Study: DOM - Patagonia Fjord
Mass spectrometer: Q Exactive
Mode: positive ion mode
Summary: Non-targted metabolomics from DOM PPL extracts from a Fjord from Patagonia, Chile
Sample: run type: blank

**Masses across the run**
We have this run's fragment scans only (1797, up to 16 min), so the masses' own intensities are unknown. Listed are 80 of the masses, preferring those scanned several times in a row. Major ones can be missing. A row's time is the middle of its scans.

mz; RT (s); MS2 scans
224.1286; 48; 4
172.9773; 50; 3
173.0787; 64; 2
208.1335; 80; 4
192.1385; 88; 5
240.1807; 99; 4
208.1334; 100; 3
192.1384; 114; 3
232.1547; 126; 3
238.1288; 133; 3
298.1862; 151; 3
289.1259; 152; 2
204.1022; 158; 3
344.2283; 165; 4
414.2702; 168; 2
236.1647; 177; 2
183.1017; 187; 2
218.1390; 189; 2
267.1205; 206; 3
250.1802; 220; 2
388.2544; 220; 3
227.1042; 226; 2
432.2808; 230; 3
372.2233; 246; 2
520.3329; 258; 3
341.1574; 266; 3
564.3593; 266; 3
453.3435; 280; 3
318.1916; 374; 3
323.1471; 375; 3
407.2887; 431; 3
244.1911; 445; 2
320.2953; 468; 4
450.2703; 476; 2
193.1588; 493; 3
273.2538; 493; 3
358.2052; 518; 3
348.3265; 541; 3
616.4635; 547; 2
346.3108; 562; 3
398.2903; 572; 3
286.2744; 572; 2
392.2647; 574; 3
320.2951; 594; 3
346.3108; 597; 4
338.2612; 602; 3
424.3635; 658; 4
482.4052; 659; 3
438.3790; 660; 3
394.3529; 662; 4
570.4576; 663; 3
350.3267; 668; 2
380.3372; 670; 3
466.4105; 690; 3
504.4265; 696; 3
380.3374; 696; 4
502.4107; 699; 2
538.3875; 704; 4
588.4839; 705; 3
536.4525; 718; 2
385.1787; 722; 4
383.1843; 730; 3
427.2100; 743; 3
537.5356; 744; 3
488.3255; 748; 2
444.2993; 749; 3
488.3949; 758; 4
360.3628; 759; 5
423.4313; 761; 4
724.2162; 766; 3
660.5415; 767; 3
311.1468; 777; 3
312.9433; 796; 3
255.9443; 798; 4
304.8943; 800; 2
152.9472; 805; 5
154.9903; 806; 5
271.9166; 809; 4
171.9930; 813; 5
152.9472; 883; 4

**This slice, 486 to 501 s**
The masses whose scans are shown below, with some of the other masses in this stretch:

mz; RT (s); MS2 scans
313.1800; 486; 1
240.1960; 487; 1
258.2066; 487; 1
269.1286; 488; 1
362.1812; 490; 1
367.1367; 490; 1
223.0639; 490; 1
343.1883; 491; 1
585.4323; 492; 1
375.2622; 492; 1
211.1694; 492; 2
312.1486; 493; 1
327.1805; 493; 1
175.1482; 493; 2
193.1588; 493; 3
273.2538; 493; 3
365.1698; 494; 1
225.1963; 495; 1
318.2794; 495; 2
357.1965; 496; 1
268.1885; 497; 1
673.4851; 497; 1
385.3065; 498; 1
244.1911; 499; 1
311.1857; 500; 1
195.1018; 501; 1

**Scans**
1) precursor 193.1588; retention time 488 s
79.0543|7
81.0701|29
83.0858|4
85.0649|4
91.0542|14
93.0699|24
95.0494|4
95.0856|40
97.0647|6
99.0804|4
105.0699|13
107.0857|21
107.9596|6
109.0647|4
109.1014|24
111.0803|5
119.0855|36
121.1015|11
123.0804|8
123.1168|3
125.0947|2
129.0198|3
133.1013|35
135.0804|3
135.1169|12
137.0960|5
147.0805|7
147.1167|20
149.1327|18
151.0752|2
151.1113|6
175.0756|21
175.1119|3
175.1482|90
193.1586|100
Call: Ion formula C13H21O+; adduct and structure open. Possibly formed in the source. Confidence 1.00.
Assigned peaks:
79.0543 C6H7+ (C7H14O lost)
81.0701 C6H9+ (C7H12O lost)
83.0858 C6H11+ (C7H10O lost)
85.0649 C5H9O+ (C8H12 lost)
91.0542 C7H7+ (C6H14O lost)
93.0699 C7H9+ (C6H12O lost)
95.0494 C6H7O+ (C7H14 lost)
95.0856 C7H11+ (C6H10O lost)
97.0647 C6H9O+ (C7H12 lost)
99.0804 C6H11O+ (C7H10 lost)
105.0699 C8H9+ (C5H12O lost)
107.0857 C8H11+ (C5H10O lost)
109.0647 C7H9O+ (C6H12 lost)
109.1014 C8H13+ (C5H8O lost)
111.0803 C7H11O+ (C6H10 lost)
119.0855 C9H11+ (C4H10O lost)
121.1015 C9H13+ (C4H8O lost)
123.0804 C8H11O+ (C5H10 lost)
133.1013 C10H13+ (C3H8O lost)
135.1169 C10H15+ (C3H6O lost)
137.0960 C9H13O+ (C4H8 lost)
147.1167 C11H15+ (C2H6O lost)
149.1327 C11H17+ (C2H4O lost)
151.1113 C10H15O+ (C3H6 lost)
175.1482 C13H19+ (H2O lost)
193.1586 C13H21O+ precursor

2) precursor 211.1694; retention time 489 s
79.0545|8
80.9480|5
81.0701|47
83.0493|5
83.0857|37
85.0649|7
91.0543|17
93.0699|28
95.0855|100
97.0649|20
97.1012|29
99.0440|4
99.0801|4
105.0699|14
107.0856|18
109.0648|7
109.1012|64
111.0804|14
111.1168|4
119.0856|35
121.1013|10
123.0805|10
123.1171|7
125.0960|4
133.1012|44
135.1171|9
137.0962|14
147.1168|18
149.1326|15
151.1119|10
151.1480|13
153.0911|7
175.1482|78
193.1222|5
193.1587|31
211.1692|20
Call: Ion formula C13H23O2+; adduct and structure open. Confidence 1.00.
Assigned peaks:
79.0545 C6H7+ (C7H16O2 lost)
81.0701 C6H9+ (C7H14O2 lost)
83.0493 C5H7O+ (C8H16O lost)
83.0857 C6H11+ (C7H12O2 lost)
85.0649 C5H9O+ (C8H14O lost)
91.0543 C7H7+
93.0699 C7H9+ (C6H14O2 lost)
95.0855 C7H11+ (C6H12O2 lost)
97.0649 C6H9O+ (C7H14O lost)
97.1012 C7H13+ (C6H10O2 lost)
99.0440 C5H7O2+ (C8H16 lost)
105.0699 C8H9+
107.0856 C8H11+ (C5H12O2 lost)
109.0648 C7H9O+ (C6H14O lost)
109.1012 C8H13+ (C5H10O2 lost)
111.0804 C7H11O+ (C6H12O lost)
111.1168 C8H15+ (C5H8O2 lost)
121.1013 C9H13+ (C4H10O2 lost)
123.0805 C8H11O+ (C5H12O lost)
123.1171 C9H15+ (C4H8O2 lost)
125.0960 C8H13O+ (C5H10O lost)
133.1012 C10H13+
135.1171 C10H15+ (C3H8O2 lost)
137.0962 C9H13O+ (C4H10O lost)
147.1168 C11H15+
149.1326 C11H17+ (C2H6O2 lost)
151.1119 C10H15O+ (C3H8O lost)
151.1480 C11H19+ (C2H4O2 lost)
153.0911 C9H13O2+ (C4H10 lost)
175.1482 C13H19+ (2 H2O lost)
193.1587 C13H21O+ (H2O lost)
211.1692 C13H23O2+ precursor

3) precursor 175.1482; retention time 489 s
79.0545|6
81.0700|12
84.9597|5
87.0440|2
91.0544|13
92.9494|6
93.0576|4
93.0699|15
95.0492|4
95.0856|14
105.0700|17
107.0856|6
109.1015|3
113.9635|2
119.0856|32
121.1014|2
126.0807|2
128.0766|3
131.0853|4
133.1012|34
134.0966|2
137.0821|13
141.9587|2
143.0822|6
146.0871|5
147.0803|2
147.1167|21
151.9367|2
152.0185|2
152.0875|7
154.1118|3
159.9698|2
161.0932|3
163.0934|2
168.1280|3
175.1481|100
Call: Ion formula C13H19+; adduct and structure open. Possibly formed in the source. Confidence 1.00.
Assigned peaks:
79.0545 C6H7+ (C7H12 lost)
81.0700 C6H9+ (C7H10 lost)
91.0544 C7H7+ (C6H12 lost)
93.0699 C7H9+ (C6H10 lost)
95.0856 C7H11+ (C6H8 lost)
105.0700 C8H9+ (C5H10 lost)
107.0856 C8H11+ (C5H8 lost)
109.1015 C8H13+ (C5H6 lost)
119.0856 C9H11+ (C4H8 lost)
121.1014 C9H13+ (C4H6 lost)
131.0853 C10H11+ (C3H8 lost)
133.1012 C10H13+ (C3H6 lost)
147.1167 C11H15+ (C2H4 lost)
175.1481 C13H19+ precursor

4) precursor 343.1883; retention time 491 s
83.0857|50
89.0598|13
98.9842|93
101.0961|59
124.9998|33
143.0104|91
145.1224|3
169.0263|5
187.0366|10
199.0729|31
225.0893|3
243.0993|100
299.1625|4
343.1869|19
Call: [M+H]+ of C14H31O7P; best candidate, uncertain: bis(2-butoxyethyl) 2-hydroxyethyl phosphate, CCCCOCCOP(=O)(OCCO)OCCOCCCC. Confidence 0.63. Class: Organic phosphoric acids and derivatives.
Assigned peaks:
83.0857 C6H11+
89.0598 C4H9O2+
98.9842 H4O4P+
101.0961 C6H13O+
124.9998 C2H6O4P+
143.0104 C2H8O5P+
169.0263 C4H10O5P+ (C10H22O2 lost)
187.0366 C4H12O6P+ (C10H20O lost)
199.0729 C6H16O5P+ (C8H16O2 lost)
243.0993 C8H20O6P+ (C6H12O lost)
343.1869 C14H32O7P+ precursor
Structure candidates for C14H31O7P [M+H]+, most likely first:
bis(2-butoxyethyl) 2-hydroxyethyl phosphate, CCCCOCCOP(=O)(OCCO)OCCOCCCC: 63%
CCCCOCCOCCOP(=O)(O)OCCOCCCC (in silico): 5%
something else: 32%

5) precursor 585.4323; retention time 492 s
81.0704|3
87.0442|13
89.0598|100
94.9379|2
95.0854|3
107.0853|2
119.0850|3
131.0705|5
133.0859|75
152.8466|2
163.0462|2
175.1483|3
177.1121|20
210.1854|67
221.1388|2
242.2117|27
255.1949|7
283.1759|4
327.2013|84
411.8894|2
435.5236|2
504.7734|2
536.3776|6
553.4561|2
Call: Fragments with one fitting formula: 133.0859 C6H13O3+, 131.0705 C6H11O3+, 89.0598 C4H9O2+, 87.0442 C4H7O2+. Often a marker: 133.0859 (polyethylene glycol unit), 89.0598 (polyethylene glycol unit); isomers are possible. No confident formula. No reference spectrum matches.

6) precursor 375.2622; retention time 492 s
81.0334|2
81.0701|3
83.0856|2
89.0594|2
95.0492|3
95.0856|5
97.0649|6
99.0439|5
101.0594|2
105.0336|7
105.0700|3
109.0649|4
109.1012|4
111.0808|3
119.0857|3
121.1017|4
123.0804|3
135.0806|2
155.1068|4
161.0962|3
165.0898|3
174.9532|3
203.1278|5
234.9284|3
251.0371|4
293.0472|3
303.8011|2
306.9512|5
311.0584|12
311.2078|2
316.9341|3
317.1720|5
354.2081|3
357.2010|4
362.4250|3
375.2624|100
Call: Fragments with one fitting formula: 155.1068 C9H15O2+, 135.0806 C9H11O+, 123.0804 C8H11O+, 121.1017 C9H13+, 119.0857 C9H11+, 111.0808 C7H11O+, 109.1012 C8H13+, 109.0649 C7H9O+, 105.0700 C8H9+, 101.0594 C5H9O2+, 99.0439 C5H7O2+, 97.0649 C6H9O+, 95.0856 C7H11+, 95.0492 C6H7O+, 89.0594 C4H9O2+, 83.0856 C6H11+, 81.0701 C6H9+, 81.0334 C5H5O+. Often a marker: 89.0594 (polyethylene glycol unit); isomers are possible. No confident formula. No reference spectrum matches.

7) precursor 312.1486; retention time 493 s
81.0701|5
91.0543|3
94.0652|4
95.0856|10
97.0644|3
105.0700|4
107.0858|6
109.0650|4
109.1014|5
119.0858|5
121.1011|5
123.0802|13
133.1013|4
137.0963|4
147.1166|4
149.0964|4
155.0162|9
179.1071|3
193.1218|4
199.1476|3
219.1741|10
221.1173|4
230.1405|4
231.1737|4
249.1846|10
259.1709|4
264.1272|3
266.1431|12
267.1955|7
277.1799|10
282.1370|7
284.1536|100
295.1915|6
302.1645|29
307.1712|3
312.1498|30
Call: Mass differences fit CO to 284.1536, CH2O2 to 266.1431. Fragments with one fitting formula: 123.0802 C8H11O+, 119.0858 C9H11+, 107.0858 C8H11+, 95.0856 C7H11+. No confident formula. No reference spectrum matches.

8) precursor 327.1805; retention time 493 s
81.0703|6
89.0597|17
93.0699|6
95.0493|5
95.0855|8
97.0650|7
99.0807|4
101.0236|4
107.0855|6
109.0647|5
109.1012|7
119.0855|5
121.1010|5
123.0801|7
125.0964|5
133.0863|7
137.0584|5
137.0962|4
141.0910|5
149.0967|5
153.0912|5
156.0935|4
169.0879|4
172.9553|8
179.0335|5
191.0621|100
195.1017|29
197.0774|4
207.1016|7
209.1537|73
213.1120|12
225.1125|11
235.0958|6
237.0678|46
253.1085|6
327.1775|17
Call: Fragments with one fitting formula: 149.0967 C10H13O+, 141.0910 C8H13O2+, 133.0863 C6H13O3+, 121.1010 C9H13+, 119.0855 C9H11+, 109.1012 C8H13+, 107.0855 C8H11+, 97.0650 C6H9O+, 95.0855 C7H11+, 95.0493 C6H7O+, 93.0699 C7H9+, 89.0597 C4H9O2+, 81.0703 C6H9+. Often a marker: 89.0597 (polyethylene glycol unit); isomers are possible. No confident formula. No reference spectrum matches.

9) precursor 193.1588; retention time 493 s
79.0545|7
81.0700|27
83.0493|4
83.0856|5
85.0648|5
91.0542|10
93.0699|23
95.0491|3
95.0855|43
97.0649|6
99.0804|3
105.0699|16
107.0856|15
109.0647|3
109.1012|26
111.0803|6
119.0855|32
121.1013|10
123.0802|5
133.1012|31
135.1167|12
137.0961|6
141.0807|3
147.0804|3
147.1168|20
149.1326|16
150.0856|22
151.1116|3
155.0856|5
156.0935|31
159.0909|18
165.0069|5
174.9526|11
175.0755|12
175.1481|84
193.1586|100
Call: Ion formula C13H21O+; adduct and structure open. Possibly formed in the source. Confidence 1.00.
Assigned peaks:
79.0545 C6H7+ (C7H14O lost)
81.0700 C6H9+ (C7H12O lost)
83.0493 C5H7O+ (C8H14 lost)
83.0856 C6H11+ (C7H10O lost)
85.0648 C5H9O+ (C8H12 lost)
91.0542 C7H7+ (C6H14O lost)
93.0699 C7H9+ (C6H12O lost)
95.0855 C7H11+ (C6H10O lost)
97.0649 C6H9O+ (C7H12 lost)
105.0699 C8H9+ (C5H12O lost)
107.0856 C8H11+ (C5H10O lost)
109.1012 C8H13+ (C5H8O lost)
111.0803 C7H11O+ (C6H10 lost)
119.0855 C9H11+ (C4H10O lost)
121.1013 C9H13+ (C4H8O lost)
123.0802 C8H11O+ (C5H10 lost)
133.1012 C10H13+ (C3H8O lost)
135.1167 C10H15+ (C3H6O lost)
137.0961 C9H13O+ (C4H8 lost)
147.1168 C11H15+ (C2H6O lost)
149.1326 C11H17+ (C2H4O lost)
175.1481 C13H19+ (H2O lost)
193.1586 C13H21O+ precursor

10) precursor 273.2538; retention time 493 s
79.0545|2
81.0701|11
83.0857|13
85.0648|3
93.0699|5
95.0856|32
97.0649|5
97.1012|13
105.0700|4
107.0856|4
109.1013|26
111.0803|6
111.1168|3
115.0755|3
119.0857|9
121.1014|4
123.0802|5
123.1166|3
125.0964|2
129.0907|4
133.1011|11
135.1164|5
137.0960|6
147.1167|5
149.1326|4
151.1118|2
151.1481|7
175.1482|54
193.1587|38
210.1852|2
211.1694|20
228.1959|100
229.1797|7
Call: Mass differences fit C2H7N to 228.1959. Fragments with one fitting formula: 151.1481 C11H19+, 109.1013 C8H13+, 97.1012 C7H13+, 95.0856 C7H11+, 83.0857 C6H11+, 81.0701 C6H9+. Ranked ion formulas (unconfirmed): C15H33N2O2+, score 0.12. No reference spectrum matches.

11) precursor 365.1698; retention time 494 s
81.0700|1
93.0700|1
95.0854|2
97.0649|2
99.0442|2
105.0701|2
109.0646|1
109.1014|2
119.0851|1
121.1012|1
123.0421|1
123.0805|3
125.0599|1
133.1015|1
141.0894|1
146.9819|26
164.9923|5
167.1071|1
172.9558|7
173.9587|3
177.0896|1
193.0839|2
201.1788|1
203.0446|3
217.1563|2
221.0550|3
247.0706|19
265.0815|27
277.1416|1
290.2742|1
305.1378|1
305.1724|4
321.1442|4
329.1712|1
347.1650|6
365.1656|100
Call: Appears at about the same time as scan 4, and together they fit one molecule, C14H31O7P, as [M+H]+ there and [M+Na]+ here. From this scan alone: Fragments with one fitting formula: 123.0805 C8H11O+, 119.0851 C9H11+, 109.1014 C8H13+, 105.0701 C8H9+, 99.0442 C5H7O2+, 97.0649 C6H9O+, 95.0854 C7H11+, 93.0700 C7H9+, 81.0700 C6H9+. Ranked ion formulas (unconfirmed): C14H31NaO7P+, score 0.15. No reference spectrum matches.

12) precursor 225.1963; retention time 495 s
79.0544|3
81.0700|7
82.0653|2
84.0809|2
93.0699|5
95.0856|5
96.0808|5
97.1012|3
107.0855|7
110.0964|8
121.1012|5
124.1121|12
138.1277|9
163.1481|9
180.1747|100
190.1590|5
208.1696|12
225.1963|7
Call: Ion formula C13H25N2O+; adduct and structure open. Confidence 0.98.
Assigned peaks:
81.0700 C6H9+ (C7H16N2O lost)
93.0699 C7H9+ (C6H16N2O lost)
95.0856 C7H11+ (C6H14N2O lost)
96.0808 C6H10N+ (C7H15NO lost)
107.0855 C8H11+ (C5H14N2O lost)
110.0964 C7H12N+ (C6H13NO lost)
121.1012 C9H13+ (C4H12N2O lost)
124.1121 C8H14N+ (C5H11NO lost)
138.1277 C9H16N+ (C4H9NO lost)
163.1481 C12H19+ (CH6N2O lost)
180.1747 C12H22N+ (CH3NO lost)
190.1590 C13H20N+ (H2O + NH3 lost)
208.1696 C13H22NO+ (NH3 lost)
225.1963 C13H25N2O+ precursor

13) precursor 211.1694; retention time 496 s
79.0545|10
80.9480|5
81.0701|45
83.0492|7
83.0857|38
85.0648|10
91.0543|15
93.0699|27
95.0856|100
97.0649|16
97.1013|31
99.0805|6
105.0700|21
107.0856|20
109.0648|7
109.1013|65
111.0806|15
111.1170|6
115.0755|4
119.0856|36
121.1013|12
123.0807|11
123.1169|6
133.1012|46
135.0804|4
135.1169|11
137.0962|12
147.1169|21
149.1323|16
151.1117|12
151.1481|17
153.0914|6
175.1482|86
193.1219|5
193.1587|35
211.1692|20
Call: Level 3: related to the [M+H-H2O]+ ion of 3-hydroxylauric acid, CCCCCCCCCC(O)CC(=O)O, with +C (+12.0000 Da). That gives C13H23O2+. Treat the relationship as a lead only.
Assigned peaks:
79.0545 C6H7+ (C7H16O2 lost)
81.0701 C6H9+ (C7H14O2 lost)
83.0492 C5H7O+ (C8H16O lost)
83.0857 C6H11+ (C7H12O2 lost)
85.0648 C5H9O+ (C8H14O lost)
91.0543 C7H7+
93.0699 C7H9+ (C6H14O2 lost)
95.0856 C7H11+ (C6H12O2 lost)
97.0649 C6H9O+ (C7H14O lost)
97.1013 C7H13+ (C6H10O2 lost)
99.0805 C6H11O+ (C7H12O lost)
105.0700 C8H9+
107.0856 C8H11+ (C5H12O2 lost)
109.0648 C7H9O+ (C6H14O lost)
109.1013 C8H13+ (C5H10O2 lost)
111.0806 C7H11O+ (C6H12O lost)
111.1170 C8H15+ (C5H8O2 lost)
115.0755 C6H11O2+ (C7H12 lost)
121.1013 C9H13+ (C4H10O2 lost)
123.0807 C8H11O+ (C5H12O lost)
123.1169 C9H15+ (C4H8O2 lost)
133.1012 C10H13+
135.1169 C10H15+ (C3H8O2 lost)
137.0962 C9H13O+ (C4H10O lost)
147.1169 C11H15+
149.1323 C11H17+ (C2H6O2 lost)
151.1117 C10H15O+ (C3H8O lost)
151.1481 C11H19+ (C2H4O2 lost)
175.1482 C13H19+ (2 H2O lost)
193.1587 C13H21O+ (H2O lost)
211.1692 C13H23O2+ precursor

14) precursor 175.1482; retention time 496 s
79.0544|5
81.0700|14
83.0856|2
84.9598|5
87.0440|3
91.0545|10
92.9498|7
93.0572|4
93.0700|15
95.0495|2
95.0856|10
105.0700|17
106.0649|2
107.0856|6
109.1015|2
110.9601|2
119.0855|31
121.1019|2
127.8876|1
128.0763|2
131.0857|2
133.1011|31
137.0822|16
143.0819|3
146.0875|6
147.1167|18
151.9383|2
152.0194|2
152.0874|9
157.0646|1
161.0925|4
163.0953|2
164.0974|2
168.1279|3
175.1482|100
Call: Ion formula C13H19+; adduct and structure open. Confidence 1.00.
Assigned peaks:
79.0544 C6H7+ (C7H12 lost)
81.0700 C6H9+ (C7H10 lost)
83.0856 C6H11+ (C7H8 lost)
91.0545 C7H7+ (C6H12 lost)
93.0700 C7H9+ (C6H10 lost)
95.0856 C7H11+ (C6H8 lost)
105.0700 C8H9+ (C5H10 lost)
107.0856 C8H11+ (C5H8 lost)
109.1015 C8H13+ (C5H6 lost)
119.0855 C9H11+ (C4H8 lost)
121.1019 C9H13+ (C4H6 lost)
131.0857 C10H11+ (C3H8 lost)
133.1011 C10H13+ (C3H6 lost)
147.1167 C11H15+ (C2H4 lost)
175.1482 C13H19+ precursor
Structure candidates for C13H20O [M+H-H2O]+, most likely first:
2,5,5-trimethyl-1,3,6,7-tetrahydronaphthalen-2-ol, CC1(O)CC=C2C(=CCCC2(C)C)C1: 12%
CC1=CC2=CC(O)CC(C)(C)C2CC1 (in silico): 3%
something else: 85%

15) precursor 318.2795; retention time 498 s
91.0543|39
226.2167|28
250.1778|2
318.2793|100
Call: Likely formula C21H36NO ([M]+, ion C21H36NO+). Confidence 0.92. Class: Benzene and substituted derivatives.
Assigned peaks:
91.0543 C7H7+
226.2167 C14H28NO+ (C7H8 lost)
318.2793 C21H36NO+ precursor
Structure candidates for C21H36NO [M]+, most likely first:
CC(=O)CCCCCCCCCC[N+](C)(C)Cc1ccccc1 (in silico): 23%
something else: 77%

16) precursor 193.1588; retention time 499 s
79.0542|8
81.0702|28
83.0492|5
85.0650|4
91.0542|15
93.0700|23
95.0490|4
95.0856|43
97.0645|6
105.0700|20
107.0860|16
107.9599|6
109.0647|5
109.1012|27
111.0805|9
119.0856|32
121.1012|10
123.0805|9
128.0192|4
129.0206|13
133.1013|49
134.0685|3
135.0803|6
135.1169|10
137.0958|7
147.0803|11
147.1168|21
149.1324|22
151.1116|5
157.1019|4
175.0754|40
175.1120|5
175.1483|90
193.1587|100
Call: Ion formula C13H21O+; adduct and structure open. Possibly formed in the source. Confidence 1.00.
Assigned peaks:
79.0542 C6H7+ (C7H14O lost)
81.0702 C6H9+ (C7H12O lost)
83.0492 C5H7O+ (C8H14 lost)
85.0650 C5H9O+ (C8H12 lost)
91.0542 C7H7+ (C6H14O lost)
93.0700 C7H9+ (C6H12O lost)
95.0490 C6H7O+ (C7H14 lost)
95.0856 C7H11+ (C6H10O lost)
97.0645 C6H9O+ (C7H12 lost)
105.0700 C8H9+ (C5H12O lost)
107.0860 C8H11+ (C5H10O lost)
109.0647 C7H9O+ (C6H12 lost)
109.1012 C8H13+ (C5H8O lost)
111.0805 C7H11O+ (C6H10 lost)
119.0856 C9H11+ (C4H10O lost)
121.1012 C9H13+ (C4H8O lost)
123.0805 C8H11O+ (C5H10 lost)
133.1013 C10H13+ (C3H8O lost)
135.0803 C9H11O+ (C4H10 lost)
135.1169 C10H15+ (C3H6O lost)
137.0958 C9H13O+ (C4H8 lost)
147.1168 C11H15+ (C2H6O lost)
149.1324 C11H17+ (C2H4O lost)
151.1116 C10H15O+ (C3H6 lost)
175.1483 C13H19+ (H2O lost)
193.1587 C13H21O+ precursor

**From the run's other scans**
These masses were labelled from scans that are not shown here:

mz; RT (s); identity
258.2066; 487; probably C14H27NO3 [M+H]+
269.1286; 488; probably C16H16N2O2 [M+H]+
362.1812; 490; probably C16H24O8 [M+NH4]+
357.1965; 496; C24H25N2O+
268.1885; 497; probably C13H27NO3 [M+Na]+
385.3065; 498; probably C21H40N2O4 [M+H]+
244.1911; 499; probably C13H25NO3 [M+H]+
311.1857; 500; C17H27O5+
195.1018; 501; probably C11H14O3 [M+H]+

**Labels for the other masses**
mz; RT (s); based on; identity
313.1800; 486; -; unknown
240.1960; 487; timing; probably [M+H-H2O]+ of the molecule that gives 258.2066 (C14H27NO3)
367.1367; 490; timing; probably [M+Na]+ of the molecule that gives 362.1812 (C16H24O8)
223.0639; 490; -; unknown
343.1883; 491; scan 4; tentatively bis(2-butoxyethyl) 2-hydroxyethyl phosphate, C14H31O7P [M+H]+, usually a lab contaminant
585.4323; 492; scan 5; unknown
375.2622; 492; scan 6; unknown
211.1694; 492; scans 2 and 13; C13H23O2+
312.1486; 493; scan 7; unknown
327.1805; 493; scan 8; unknown
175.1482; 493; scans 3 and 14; C13H19+
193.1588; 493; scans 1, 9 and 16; C13H21O+
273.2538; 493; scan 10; unknown
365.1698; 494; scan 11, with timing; probably [M+Na]+ of the molecule that gives 343.1883 (tentatively bis(2-butoxyethyl) 2-hydroxyethyl phosphate), usually a lab contaminant
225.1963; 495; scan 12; C13H25N2O+
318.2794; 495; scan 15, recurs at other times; probably C21H36NO [M]+ (perhaps background, or a peak's tail)
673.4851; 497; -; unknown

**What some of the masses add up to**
- At 487 s, 2 masses probably come from one molecule, C14H27NO3: 258.2066 [M+H]+ and 240.1960 [M+H-H2O]+.
- At 490 s, 2 masses probably come from one molecule, C16H24O8: 362.1812 [M+NH4]+ and 367.1367 [M+Na]+.
- At 491 s, 2 masses probably come from one molecule, tentatively bis(2-butoxyethyl) 2-hydroxyethyl phosphate (C14H31O7P), usually a lab contaminant: 343.1883 [M+H]+ and 365.1698 [M+Na]+.